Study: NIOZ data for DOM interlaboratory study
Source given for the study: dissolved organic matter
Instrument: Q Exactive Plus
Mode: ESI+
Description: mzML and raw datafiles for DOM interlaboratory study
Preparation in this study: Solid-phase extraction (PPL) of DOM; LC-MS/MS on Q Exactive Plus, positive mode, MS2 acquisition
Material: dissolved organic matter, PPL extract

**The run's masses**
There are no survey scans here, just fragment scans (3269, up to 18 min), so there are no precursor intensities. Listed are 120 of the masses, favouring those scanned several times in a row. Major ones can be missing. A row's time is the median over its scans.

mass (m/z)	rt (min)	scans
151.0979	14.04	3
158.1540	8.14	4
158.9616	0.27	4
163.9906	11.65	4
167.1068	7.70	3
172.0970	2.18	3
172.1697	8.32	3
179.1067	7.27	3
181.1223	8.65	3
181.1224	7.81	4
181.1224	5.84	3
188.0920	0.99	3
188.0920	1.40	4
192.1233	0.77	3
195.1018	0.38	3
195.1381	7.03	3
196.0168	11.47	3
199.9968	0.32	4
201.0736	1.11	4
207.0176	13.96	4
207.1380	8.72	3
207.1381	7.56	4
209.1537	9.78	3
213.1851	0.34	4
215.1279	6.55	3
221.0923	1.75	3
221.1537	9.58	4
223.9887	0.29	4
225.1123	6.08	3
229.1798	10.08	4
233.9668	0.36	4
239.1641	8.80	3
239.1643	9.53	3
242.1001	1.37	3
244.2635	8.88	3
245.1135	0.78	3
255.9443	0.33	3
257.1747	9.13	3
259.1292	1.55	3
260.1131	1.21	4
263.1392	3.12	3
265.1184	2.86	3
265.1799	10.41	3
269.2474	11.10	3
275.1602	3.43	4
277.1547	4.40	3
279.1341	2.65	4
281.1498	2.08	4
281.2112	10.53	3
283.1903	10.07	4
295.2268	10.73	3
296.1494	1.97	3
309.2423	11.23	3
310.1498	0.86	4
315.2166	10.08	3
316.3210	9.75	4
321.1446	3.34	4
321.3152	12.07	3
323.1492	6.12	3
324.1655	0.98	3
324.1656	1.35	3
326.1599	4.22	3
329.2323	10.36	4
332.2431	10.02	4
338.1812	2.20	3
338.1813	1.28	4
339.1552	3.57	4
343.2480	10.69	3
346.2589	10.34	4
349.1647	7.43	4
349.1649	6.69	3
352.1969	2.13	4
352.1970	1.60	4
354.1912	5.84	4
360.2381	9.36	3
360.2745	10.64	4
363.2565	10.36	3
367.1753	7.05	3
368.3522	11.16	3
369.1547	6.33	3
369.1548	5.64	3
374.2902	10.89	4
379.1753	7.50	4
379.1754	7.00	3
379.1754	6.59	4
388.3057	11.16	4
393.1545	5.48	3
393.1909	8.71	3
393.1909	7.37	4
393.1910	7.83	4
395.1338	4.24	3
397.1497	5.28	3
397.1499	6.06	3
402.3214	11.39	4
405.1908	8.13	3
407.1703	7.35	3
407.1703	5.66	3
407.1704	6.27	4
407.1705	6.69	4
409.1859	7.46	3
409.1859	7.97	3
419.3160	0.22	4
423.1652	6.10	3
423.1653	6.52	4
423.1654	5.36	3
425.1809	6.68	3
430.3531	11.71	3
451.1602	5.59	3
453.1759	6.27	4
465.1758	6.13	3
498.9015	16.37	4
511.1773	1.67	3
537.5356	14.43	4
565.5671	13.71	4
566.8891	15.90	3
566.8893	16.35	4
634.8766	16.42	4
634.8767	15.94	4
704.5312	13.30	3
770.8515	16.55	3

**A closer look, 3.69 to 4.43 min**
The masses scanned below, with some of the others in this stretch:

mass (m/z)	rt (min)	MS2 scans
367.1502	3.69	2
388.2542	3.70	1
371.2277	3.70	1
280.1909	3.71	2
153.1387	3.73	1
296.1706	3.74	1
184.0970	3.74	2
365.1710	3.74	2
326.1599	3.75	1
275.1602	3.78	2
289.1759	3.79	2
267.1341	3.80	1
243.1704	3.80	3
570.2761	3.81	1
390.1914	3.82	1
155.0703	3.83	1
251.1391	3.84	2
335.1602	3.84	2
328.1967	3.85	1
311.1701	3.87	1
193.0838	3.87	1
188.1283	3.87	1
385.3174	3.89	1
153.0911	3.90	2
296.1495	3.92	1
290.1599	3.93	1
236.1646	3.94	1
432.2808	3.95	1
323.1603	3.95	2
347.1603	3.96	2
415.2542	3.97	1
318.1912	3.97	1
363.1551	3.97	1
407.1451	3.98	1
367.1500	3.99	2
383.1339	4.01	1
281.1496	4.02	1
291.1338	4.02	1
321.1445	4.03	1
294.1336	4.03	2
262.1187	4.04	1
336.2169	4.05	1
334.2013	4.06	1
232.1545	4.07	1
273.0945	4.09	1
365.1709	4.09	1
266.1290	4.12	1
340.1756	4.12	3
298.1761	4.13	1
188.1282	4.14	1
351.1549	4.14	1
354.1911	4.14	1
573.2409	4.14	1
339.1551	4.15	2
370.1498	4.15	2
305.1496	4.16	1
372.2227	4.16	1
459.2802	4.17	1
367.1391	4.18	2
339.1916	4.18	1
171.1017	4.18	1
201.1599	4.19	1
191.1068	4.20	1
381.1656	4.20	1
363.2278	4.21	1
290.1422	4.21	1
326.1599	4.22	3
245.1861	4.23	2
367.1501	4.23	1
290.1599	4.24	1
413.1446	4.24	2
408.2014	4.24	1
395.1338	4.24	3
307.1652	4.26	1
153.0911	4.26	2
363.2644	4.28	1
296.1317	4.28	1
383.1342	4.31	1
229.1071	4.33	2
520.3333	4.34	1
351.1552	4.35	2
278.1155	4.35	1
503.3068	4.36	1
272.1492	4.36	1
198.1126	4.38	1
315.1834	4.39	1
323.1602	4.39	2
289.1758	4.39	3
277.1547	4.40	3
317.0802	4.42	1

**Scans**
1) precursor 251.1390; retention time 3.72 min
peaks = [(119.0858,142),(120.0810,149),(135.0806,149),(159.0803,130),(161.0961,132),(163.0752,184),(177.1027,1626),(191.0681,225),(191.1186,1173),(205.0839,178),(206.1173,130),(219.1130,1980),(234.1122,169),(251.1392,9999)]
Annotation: C13H19N2O3+; most likely C13H18N2O3 as [M+H]+. No structure assigned. Estimated probability 0.76.
Possible structures for C13H18N2O3 [M+H]+ (probability): Lacosamide, COCC(NC(C)=O)C(=O)NCc1ccccc1: 12% | something else: 88%
Peak formulas, by exact mass: 251.1392: precursor | 219.1130: C12H15N2O2+ (CH4O lost) | 206.1173: C12H16NO2+ (CH3NO lost) | 191.1186: C11H15N2O+ (C2H4O2 lost) | 177.1027: C10H13N2O+ (C3H6O2 lost) | 163.0752: C10H11O2+ (C3H8N2O lost) | 161.0961: C11H13O+ (C2H6N2O2 lost) | 159.0803: C11H11O+ (C2H8N2O2 lost) | 135.0806: C9H11O+ | 120.0810: C8H10N+ | 119.0858: C9H11+

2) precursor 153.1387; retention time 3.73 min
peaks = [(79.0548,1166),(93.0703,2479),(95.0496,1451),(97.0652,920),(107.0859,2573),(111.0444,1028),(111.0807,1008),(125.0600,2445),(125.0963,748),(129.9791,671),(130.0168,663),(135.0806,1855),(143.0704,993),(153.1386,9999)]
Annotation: Best ion formula, uncertain: C9H17N2+.

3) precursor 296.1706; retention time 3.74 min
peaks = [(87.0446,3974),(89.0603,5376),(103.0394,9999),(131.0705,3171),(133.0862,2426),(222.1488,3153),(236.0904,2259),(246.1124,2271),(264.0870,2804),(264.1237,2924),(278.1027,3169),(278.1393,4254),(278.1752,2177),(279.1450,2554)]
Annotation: [M+NH4]+ of C12H22O7; best candidate, uncertain: 1,4,7,10,13,16-hexaoxacyclooctadecan-2-one, O=C1COCCOCCOCCOCCOCCO1. A better scan would help confirm this. Estimated probability 0.60.
Possible structures for C12H22O7 [M+NH4]+ (probability): 1,4,7,10,13,16-hexaoxacyclooctadecan-2-one, O=C1COCCOCCOCCOCCOCCO1: 60% | something else: 40%
Peak formulas, by exact mass: 279.1450: C12H23O7+ (NH3 lost) | 133.0862: C6H13O3+ | 131.0705: C6H11O3+ | 103.0394: C4H7O3+ | 89.0603: C4H9O2+ | 87.0446: C4H7O2+

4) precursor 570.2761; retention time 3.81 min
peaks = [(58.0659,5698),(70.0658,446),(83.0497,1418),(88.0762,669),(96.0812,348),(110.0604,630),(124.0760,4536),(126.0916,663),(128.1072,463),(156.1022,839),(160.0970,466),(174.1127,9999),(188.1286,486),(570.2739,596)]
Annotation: Best ion formula, uncertain: C24H44NO14+. Estimated probability 0.67.
Peak formulas, by exact mass: 570.2739: precursor | 188.1286: C9H18NO3+ | 174.1127: C8H16NO3+ | 160.0970: C7H14NO3+ | 156.1022: C8H14NO2+ | 128.1072: C7H14NO+ | 126.0916: C7H12NO+ | 124.0760: C7H10NO+ | 110.0604: C6H8NO+ | 88.0762: C4H10NO+ | 83.0497: C5H7O+ | 70.0658: C4H8N+ | 58.0659: C3H8N+

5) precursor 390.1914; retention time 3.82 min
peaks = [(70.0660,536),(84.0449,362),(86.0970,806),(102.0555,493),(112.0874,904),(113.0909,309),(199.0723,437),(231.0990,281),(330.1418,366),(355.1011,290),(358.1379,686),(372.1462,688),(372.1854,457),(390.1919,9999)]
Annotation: Low-mass fragments fit 112.0874 C5H10N3+, 102.0555 C4H8NO2+, 86.0970 C5H12N+, 84.0449 C4H6NO+. Commonly read as 86.0970 (leucine or isoleucine immonium), 84.0449 (glutamate or glutamine fragment), though other structures fit.

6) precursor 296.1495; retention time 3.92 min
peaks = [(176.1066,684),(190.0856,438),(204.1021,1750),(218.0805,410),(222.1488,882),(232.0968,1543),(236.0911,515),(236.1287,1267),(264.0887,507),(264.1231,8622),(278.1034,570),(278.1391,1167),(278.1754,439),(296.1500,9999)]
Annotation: C15H22NO5+; most likely C15H21NO5 as [M+H]+. No structure assigned. Estimated probability 0.90.
Peak formulas, by exact mass: 296.1500: precursor | 278.1391: C15H20NO4+ (H2O lost) | 264.1231: C14H18NO4+ (CH4O lost) | 236.1287: C13H18NO3+ (C2H4O2 lost) | 232.0968: C13H14NO3+ | 222.1488: C13H20NO2+ (C2H2O3 lost) | 204.1021: C12H14NO2+ (C3H8O3 lost) | 176.1066: C11H14NO+

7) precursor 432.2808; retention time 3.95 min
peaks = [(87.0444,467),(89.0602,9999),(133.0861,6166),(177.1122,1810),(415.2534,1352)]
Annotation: [M+NH4]+ of C18H38O10, probably Nonaethylene glycol, OCCOCCOCCOCCOCCOCCOCCOCCOCCO. Estimated probability 0.88. Class: Organooxygen compounds.
Possible structures for C18H38O10 [M+NH4]+ (probability): Nonaethylene glycol, OCCOCCOCCOCCOCCOCCOCCOCCOCCO: 88% | something else: 12%
Peak formulas, by exact mass: 177.1122: C8H17O4+ (*CCOCCOCCOCCO) | 133.0861: C6H13O3+ (*CCOCCOCCO) | 89.0602: C4H9O2+ (*CCOCCO) | 87.0444: C4H7O2+

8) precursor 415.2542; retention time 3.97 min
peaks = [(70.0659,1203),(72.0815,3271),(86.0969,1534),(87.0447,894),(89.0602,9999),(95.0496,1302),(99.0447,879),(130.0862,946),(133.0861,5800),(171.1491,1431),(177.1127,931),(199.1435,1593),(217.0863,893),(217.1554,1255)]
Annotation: Elutes with scan 7, and the two masses fit one molecule, C18H38O10, as [M+NH4]+ there and [M+H]+ here. From this scan alone: Low-mass fragments fit 133.0861 C6H13O3+, 130.0862 C6H12NO2+, 99.0447 C5H7O2+, 95.0496 C6H7O+, 89.0602 C4H9O2+, 87.0447 C4H7O2+, 86.0969 C5H12N+, 72.0815 C4H10N+. Commonly read as 133.0861 (polyethylene glycol unit), 89.0602 (polyethylene glycol unit), 86.0969 (leucine or isoleucine immonium), though other structures fit.

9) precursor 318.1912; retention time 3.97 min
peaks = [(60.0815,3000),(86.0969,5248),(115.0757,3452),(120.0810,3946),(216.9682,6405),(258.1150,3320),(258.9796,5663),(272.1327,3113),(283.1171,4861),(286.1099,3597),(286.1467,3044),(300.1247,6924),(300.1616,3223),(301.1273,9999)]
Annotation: Best ion formula, uncertain: C15H28NO6+. The call may need more than this one scan.

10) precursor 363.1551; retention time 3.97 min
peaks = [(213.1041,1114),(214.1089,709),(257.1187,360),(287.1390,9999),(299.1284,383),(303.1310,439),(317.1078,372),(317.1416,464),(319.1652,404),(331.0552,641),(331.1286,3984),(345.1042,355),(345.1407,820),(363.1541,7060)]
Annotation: C18H23N2O6+; most likely C18H22N2O6 as [M+H]+. No structure assigned. Estimated probability 0.89.
Peak formulas, by exact mass: 363.1541: precursor | 287.1390: C16H19N2O3+ (C2H4O3 lost) | 214.1089: C10H16NO4+

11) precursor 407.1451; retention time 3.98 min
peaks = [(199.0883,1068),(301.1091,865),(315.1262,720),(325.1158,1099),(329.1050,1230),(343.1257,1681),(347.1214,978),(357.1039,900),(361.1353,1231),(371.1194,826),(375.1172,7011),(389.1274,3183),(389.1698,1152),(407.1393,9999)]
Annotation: Unassigned.

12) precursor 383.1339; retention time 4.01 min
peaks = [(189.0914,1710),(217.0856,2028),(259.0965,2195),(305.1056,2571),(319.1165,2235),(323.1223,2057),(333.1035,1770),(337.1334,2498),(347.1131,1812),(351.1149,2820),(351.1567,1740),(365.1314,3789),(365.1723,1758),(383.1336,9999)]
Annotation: C18H23O9+; most likely C18H22O9 as [M+H]+. No structure assigned.

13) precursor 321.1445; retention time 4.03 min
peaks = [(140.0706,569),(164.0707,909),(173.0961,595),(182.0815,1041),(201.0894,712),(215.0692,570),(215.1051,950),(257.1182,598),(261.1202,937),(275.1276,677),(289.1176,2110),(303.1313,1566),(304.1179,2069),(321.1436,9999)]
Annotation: Ion formula C16H21N2O5+; adduct and structure open. A better scan would help confirm this.

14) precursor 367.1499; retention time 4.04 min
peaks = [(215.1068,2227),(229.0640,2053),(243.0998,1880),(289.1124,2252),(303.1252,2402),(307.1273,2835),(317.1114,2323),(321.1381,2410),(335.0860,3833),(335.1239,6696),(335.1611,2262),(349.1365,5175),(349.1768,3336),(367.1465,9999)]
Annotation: Precursor loses CH4O to 335.1239.

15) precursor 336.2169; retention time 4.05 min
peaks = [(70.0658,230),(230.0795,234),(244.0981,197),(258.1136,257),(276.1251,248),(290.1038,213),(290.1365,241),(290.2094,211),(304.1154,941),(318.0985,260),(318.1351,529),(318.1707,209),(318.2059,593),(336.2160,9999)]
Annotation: Best ion formula, uncertain: C19H30NO4+.

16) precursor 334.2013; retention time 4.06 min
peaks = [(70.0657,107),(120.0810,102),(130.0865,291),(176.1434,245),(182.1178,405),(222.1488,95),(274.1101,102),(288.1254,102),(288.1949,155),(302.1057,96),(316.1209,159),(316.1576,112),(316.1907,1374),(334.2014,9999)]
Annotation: Ion formula C19H28NO4+; adduct and structure open.

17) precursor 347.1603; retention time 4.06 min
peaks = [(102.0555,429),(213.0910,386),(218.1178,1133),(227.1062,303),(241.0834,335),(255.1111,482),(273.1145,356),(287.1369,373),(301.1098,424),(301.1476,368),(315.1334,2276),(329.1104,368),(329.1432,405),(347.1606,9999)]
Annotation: Best ion formula, uncertain: C18H23N2O5+. This ion alone may not settle the call.

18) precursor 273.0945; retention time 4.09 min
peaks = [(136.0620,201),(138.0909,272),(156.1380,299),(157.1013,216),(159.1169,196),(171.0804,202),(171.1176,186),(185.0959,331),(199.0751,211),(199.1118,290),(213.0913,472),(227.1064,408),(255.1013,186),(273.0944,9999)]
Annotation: Low-mass fragments fit 171.1176 C13H15+, 159.1169 C12H15+, 157.1013 C12H13+, 136.0620 C5H6N5+. Commonly read as 136.0620 (protonated adenine), though other structures fit.

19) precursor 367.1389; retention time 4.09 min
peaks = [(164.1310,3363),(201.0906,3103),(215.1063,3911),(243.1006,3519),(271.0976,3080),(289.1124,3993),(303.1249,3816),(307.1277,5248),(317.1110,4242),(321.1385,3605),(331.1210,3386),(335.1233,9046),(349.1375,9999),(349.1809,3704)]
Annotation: Precursor loses CH2O2 + H2O to 303.1249.

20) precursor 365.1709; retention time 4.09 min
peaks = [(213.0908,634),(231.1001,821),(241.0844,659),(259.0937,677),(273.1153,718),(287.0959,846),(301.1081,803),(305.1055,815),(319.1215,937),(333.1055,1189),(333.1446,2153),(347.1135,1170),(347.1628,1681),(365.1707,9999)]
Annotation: Best ion formula, uncertain: C18H25N2O6+. A better scan would help confirm this.

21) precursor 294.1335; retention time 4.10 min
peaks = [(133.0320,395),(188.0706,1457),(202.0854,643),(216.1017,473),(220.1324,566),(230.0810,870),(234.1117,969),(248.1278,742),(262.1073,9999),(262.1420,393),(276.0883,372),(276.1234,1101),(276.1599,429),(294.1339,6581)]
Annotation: C15H20NO5+; most likely C15H19NO5 as [M+H]+. No structure assigned. Estimated probability 0.88.
Peak formulas, by exact mass: 294.1339: precursor | 276.1234: C15H18NO4+ (H2O lost) | 262.1073: C14H16NO4+ (CH4O lost) | 230.0810: C13H12NO3+ | 216.1017: C13H14NO2+ (C2H6O3 lost) | 188.0706: C11H10NO2+

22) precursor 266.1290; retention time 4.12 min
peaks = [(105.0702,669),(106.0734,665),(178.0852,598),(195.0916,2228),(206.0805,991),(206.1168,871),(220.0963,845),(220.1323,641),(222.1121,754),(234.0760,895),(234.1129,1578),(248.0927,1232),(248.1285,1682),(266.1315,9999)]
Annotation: Low-mass fragments fit 105.0702 C8H9+.

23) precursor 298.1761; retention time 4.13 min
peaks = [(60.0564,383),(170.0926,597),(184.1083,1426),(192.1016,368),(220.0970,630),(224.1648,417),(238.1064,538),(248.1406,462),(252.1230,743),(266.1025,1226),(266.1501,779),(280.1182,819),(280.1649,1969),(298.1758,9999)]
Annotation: Best ion formula, uncertain: C14H24N3O4+. Estimated probability 0.64.
Peak formulas, by exact mass: 298.1758: precursor | 266.1501: C13H20N3O3+ (CH4O lost) | 252.1230: C13H18NO4+ (CH6N2 lost) | 248.1406: C13H18N3O2+ | 224.1648: C13H22NO2+ (CH2N2O2 lost) | 220.0970: C12H14NO3+ | 192.1016: C11H14NO2+ | 184.1083: C8H14N3O2+ | 170.0926: C7H12N3O2+

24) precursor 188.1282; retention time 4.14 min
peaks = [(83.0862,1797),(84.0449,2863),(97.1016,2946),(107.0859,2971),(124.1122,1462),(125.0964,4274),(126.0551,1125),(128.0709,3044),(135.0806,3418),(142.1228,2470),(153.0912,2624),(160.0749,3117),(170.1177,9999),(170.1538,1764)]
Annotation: C9H18NO3+; most likely C9H17NO3 as [M+H]+. No structure assigned. A better scan would help confirm this. Estimated probability 0.91.
Possible structures for C9H17NO3 [M+H]+ (probability): 9-amino-9-oxononanoic acid, NC(=O)CCCCCCCC(=O)O: 47% | 8-amino-7-oxononanoic acid, CC(N)C(=O)CCCCCC(=O)O: 6% | 8-amino-2-methyl-8-oxooctanoic acid, CC(CCCCCC(N)=O)C(=O)O: 4% | something else: 43%
Peak formulas, by exact mass: 170.1177: C9H16NO2+ (H2O lost) | 153.0912: C9H13O2+ (H2O + NH3 lost) | 142.1228: C8H16NO+ (CH2O2 lost) | 135.0806: C9H11O+ (2 H2O + NH3 lost) | 128.0709: C6H10NO2+ (C3H8O lost) | 126.0551: C6H8NO2+ | 125.0964: C8H13O+ (CH5NO2 lost) | 124.1122: C8H14N+ (CH2O2 + H2O lost) | 107.0859: C8H11+ | 97.1016: C7H13+ (C2H5NO3 lost) | 84.0449: C4H6NO+ | 83.0862: C6H11+

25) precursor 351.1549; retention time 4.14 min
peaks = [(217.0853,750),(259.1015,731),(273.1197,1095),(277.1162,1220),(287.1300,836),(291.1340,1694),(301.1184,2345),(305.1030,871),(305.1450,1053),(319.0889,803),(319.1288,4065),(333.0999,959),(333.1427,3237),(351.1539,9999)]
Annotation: Precursor loses CH4O to 319.1288, C2H4O2 to 291.1340.

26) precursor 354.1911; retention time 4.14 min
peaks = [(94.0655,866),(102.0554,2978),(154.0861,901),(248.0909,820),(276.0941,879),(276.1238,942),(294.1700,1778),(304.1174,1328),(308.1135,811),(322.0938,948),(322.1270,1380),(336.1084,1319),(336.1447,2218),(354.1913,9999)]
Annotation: Best ion formula, uncertain: C18H28NO6+. The call may need more than this one scan.

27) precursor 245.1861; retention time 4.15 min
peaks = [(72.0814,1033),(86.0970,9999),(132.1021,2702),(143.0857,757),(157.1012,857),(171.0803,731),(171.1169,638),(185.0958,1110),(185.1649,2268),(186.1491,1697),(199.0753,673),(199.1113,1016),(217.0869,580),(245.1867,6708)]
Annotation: C12H25N2O3+; most likely C12H24N2O3 as [M+H]+. No structure assigned. Estimated probability 0.87.
Peak formulas, by exact mass: 245.1867: precursor | 186.1491: C10H20NO2+ (C2H5NO lost) | 185.1649: C10H21N2O+ (C2H4O2 lost) | 132.1021: C6H14NO2+ | 86.0970: C5H12N+ | 72.0814: C4H10N+

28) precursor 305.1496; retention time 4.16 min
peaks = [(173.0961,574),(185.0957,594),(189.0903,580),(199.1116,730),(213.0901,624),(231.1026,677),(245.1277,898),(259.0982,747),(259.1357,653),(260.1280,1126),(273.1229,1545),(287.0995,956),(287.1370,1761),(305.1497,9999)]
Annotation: Precursor loses CH3NO to 260.1280.

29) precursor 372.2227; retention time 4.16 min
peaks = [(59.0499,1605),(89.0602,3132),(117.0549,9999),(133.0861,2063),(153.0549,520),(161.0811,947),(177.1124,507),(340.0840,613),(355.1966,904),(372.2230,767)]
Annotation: [M+NH4]+ of C15H30O9, probably COC(=O)COCCOCCOCCOCCOCCOCCO. Estimated probability 0.72.
Possible structures for C15H30O9 [M+NH4]+ (probability): COC(=O)COCCOCCOCCOCCOCCOCCO: 72% | O=C(O)CCOCCOCCOCCOCCOCCOCCO: 5% | something else: 23%
Peak formulas, by exact mass: 372.2230: precursor | 355.1966: C15H31O9+ (NH3 lost) | 177.1124: C8H17O4+ (*CCOCCOCCOCCO) | 161.0811: C7H13O4+ | 153.0549: C8H9O3+ | 133.0861: C6H13O3+ (*CCOCCOCCO) | 117.0549: C5H9O3+ | 89.0602: C4H9O2+ (*CCOCCO) | 59.0499: C3H7O+

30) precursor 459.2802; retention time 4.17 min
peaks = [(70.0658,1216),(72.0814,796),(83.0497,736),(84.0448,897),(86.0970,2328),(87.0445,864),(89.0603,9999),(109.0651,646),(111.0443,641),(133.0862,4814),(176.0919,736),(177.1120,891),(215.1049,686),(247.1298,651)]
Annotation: Low-mass fragments fit 133.0862 C6H13O3+, 111.0443 C6H7O2+, 109.0651 C7H9O+, 89.0603 C4H9O2+, 87.0445 C4H7O2+, 86.0970 C5H12N+, 84.0448 C4H6NO+, 83.0497 C5H7O+, 72.0814 C4H10N+, 70.0658 C4H8N+. Commonly read as 133.0862 (polyethylene glycol unit), 89.0603 (polyethylene glycol unit), 86.0970 (leucine or isoleucine immonium), though other structures fit.

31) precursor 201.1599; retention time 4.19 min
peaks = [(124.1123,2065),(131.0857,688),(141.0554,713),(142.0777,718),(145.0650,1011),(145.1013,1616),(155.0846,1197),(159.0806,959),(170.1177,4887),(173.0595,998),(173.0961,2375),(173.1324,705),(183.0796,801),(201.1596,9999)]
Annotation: Best ion formula, uncertain: C10H21N2O2+.

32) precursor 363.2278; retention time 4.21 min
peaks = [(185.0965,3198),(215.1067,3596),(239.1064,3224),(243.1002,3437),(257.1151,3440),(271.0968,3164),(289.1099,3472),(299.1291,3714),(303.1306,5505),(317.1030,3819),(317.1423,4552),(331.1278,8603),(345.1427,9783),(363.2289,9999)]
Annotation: No confident match or formula.

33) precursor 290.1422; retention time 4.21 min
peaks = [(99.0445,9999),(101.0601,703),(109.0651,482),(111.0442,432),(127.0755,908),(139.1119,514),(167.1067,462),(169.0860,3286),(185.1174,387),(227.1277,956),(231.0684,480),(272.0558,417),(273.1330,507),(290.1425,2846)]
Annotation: Best ion formula, uncertain: C13H24NO4S+. Estimated probability 0.60.
Peak formulas, by exact mass: 290.1425: precursor | 231.0684: C10H15O4S+ (C3H9N lost) | 227.1277: C12H19O4+ (CH5NS lost) | 169.0860: C9H13O3+ | 167.1067: C10H15O2+ | 139.1119: C9H15O+ | 127.0755: C7H11O2+ | 111.0442: C6H7O2+ | 109.0651: C7H9O+ | 101.0601: C5H9O2+ | 99.0445: C5H7O2+

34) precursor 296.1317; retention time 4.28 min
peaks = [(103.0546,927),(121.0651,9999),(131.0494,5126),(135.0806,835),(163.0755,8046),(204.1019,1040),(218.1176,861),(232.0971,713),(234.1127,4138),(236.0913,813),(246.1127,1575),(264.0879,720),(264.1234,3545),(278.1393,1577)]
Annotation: Ranked ion formulas (unconfirmed): C15H22NO3S+ 0.83. If right, neutral C15H21NO3S, [M+H]+. If C15H22NO3S+: fragments: 246.1127 C14H16NO3+, 234.1127 C13H16NO3+, 232.0971 C13H14NO3+, 218.1176 C13H16NO2+, 204.1019 C12H14NO2+, 163.0755 C10H11O2+, 135.0806 C9H11O+, 131.0494 C9H7O+, 121.0651 C8H9O+, 103.0546 C8H7+.

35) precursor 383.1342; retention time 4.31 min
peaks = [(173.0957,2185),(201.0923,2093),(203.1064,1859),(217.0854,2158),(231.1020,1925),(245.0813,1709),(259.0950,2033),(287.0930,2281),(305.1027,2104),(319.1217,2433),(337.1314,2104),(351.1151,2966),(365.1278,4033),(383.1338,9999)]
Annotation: C18H23O9+; most likely C18H22O9 as [M+H]+. No structure assigned. Estimated probability 0.87.
Peak formulas, by exact mass: 383.1338: precursor | 305.1027: C16H17O6+ (C2H6O3 lost) | 287.0930: C16H15O5+ | 245.0813: C14H13O4+ | 231.1020: C14H15O3+ | 203.1064: C13H15O2+ | 201.0923: C13H13O2+ | 173.0957: C12H13O+

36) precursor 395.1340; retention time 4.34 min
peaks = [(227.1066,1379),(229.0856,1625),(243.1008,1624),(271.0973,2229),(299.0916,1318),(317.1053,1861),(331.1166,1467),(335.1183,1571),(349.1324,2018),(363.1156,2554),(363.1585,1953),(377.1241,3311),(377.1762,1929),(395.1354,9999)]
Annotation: Ion formula C19H23O9+; adduct and structure open. A better scan would help confirm this.

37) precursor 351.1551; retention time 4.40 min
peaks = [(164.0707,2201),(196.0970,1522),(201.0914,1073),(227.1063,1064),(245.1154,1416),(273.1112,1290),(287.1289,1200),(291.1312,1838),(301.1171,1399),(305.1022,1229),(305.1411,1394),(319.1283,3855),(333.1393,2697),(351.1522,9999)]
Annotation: Unknown.

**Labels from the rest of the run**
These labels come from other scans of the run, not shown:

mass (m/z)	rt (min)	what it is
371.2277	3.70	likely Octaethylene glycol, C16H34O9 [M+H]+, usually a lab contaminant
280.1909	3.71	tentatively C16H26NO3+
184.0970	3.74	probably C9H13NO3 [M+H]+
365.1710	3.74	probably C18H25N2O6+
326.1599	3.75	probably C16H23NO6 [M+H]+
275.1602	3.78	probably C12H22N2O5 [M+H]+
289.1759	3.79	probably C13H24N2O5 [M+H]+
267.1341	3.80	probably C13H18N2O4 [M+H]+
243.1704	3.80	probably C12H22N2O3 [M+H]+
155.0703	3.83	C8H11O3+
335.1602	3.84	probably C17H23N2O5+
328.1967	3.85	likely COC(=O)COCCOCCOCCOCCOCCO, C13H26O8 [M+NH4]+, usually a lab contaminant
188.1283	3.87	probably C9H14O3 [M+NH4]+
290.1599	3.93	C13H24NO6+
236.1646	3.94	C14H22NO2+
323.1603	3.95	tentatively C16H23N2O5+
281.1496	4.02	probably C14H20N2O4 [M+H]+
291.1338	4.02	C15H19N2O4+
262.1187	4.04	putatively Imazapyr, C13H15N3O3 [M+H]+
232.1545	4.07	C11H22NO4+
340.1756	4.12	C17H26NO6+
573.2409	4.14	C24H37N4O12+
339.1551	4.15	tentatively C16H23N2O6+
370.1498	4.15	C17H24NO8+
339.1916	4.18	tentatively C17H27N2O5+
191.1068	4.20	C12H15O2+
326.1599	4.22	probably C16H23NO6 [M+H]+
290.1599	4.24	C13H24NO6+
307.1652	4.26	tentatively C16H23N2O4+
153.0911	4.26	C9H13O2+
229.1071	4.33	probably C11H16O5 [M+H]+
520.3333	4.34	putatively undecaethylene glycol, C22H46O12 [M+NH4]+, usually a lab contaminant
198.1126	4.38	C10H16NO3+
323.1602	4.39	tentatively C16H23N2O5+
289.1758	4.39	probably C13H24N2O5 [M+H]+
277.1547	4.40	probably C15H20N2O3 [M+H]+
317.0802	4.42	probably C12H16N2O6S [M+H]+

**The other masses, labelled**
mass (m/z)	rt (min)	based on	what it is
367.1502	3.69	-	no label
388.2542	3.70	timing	probably [M+NH4]+ of the molecule that gives 371.2277 (likely Octaethylene glycol), usually a lab contaminant
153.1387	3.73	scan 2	tentatively C9H17N2+
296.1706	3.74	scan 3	tentatively 1,4,7,10,13,16-hexaoxacyclooctadecan-2-one, C12H22O7 [M+NH4]+, usually a lab contaminant
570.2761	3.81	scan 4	tentatively C24H44NO14+
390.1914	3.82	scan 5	no label
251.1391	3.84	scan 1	probably C13H18N2O3 [M+H]+
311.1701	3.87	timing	probably [M+H]+ of the molecule that gives 328.1967 (likely COC(=O)COCCOCCOCCOCCOCCO), usually a lab contaminant
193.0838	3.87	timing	probably [M+Na]+ of the molecule that gives 188.1283 (C9H14O3)
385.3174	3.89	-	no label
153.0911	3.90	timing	probably [M+H-H2O]+ of the molecule that gives 188.1283 (C9H14O3)
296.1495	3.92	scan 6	probably C15H21NO5 [M+H]+
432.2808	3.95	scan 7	likely Nonaethylene glycol, C18H38O10 [M+NH4]+, usually a lab contaminant
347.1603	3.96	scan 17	tentatively C18H23N2O5+
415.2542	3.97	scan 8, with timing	probably [M+H]+ of the molecule that gives 432.2808 (likely Nonaethylene glycol), usually a lab contaminant
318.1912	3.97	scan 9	tentatively C15H28NO6+
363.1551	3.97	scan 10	probably C18H22N2O6 [M+H]+
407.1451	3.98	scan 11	no label
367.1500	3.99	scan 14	no label
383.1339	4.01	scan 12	probably C18H22O9 [M+H]+
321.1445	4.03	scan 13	probably C16H21N2O5+
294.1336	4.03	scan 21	probably C15H19NO5 [M+H]+
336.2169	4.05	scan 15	tentatively C19H30NO4+
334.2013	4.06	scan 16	probably C19H28NO4+
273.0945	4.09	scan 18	no label
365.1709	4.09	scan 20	tentatively C18H25N2O6+
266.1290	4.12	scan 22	no label
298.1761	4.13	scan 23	tentatively C14H24N3O4+
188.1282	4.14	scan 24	probably C9H17NO3 [M+H]+
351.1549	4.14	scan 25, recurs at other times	no label (perhaps background, or a peak's tail)
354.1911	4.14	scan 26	tentatively C18H28NO6+
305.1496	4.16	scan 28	no label
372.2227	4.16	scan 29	likely COC(=O)COCCOCCOCCOCCOCCOCCO, C15H30O9 [M+NH4]+, usually a lab contaminant
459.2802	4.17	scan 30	no label
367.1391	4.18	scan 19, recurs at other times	no label (perhaps background, or a peak's tail)
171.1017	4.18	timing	probably [M+H-NH3]+ of the molecule that gives 188.1282 (C9H17NO3)
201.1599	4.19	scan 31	tentatively C10H21N2O2+
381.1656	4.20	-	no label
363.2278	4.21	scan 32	no label
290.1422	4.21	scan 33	tentatively C13H24NO4S+
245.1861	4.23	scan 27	probably C12H24N2O3 [M+H]+
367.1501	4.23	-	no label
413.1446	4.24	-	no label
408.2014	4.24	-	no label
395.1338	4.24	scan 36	probably C19H23O9+
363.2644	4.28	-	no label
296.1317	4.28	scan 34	no label
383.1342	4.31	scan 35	probably C18H22O9 [M+H]+
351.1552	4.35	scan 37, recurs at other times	no label (perhaps background, or a peak's tail)
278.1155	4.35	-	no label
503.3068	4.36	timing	probably [M+H]+ of the molecule that gives 520.3333 (putatively undecaethylene glycol), usually a lab contaminant
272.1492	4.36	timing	probably [M+H-NH3]+ of the molecule that gives 289.1758 (C13H24N2O5)
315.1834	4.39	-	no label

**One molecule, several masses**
- At 3.70 min, 2 masses probably come from one molecule, likely Octaethylene glycol (C16H34O9), usually a lab contaminant: 371.2277 [M+H]+ and 388.2542 [M+NH4]+.
- At 3.85 min, 2 masses probably come from one molecule, likely COC(=O)COCCOCCOCCOCCOCCO (C13H26O8), usually a lab contaminant: 328.1967 [M+NH4]+ and 311.1701 [M+H]+.
- At 3.87 min, 3 masses probably come from one molecule, C9H14O3: 188.1283 [M+NH4]+, 193.0838 [M+Na]+ and 153.0911 [M+H-H2O]+.
- At 3.95 min, 2 masses probably come from one molecule, likely Nonaethylene glycol (C18H38O10), usually a lab contaminant: 432.2808 [M+NH4]+ and 415.2542 [M+H]+.
- At 4.14 min, 2 masses probably come from one molecule, C9H17NO3: 188.1282 [M+H]+ and 171.1017 [M+H-NH3]+.
- At 4.34 min, 2 masses probably come from one molecule, putatively undecaethylene glycol (C22H46O12), usually a lab contaminant: 520.3333 [M+NH4]+ and 503.3068 [M+H]+.
- At 4.39 min, 2 masses probably come from one molecule, C13H24N2O5: 289.1758 [M+H]+ and 272.1492 [M+H-NH3]+.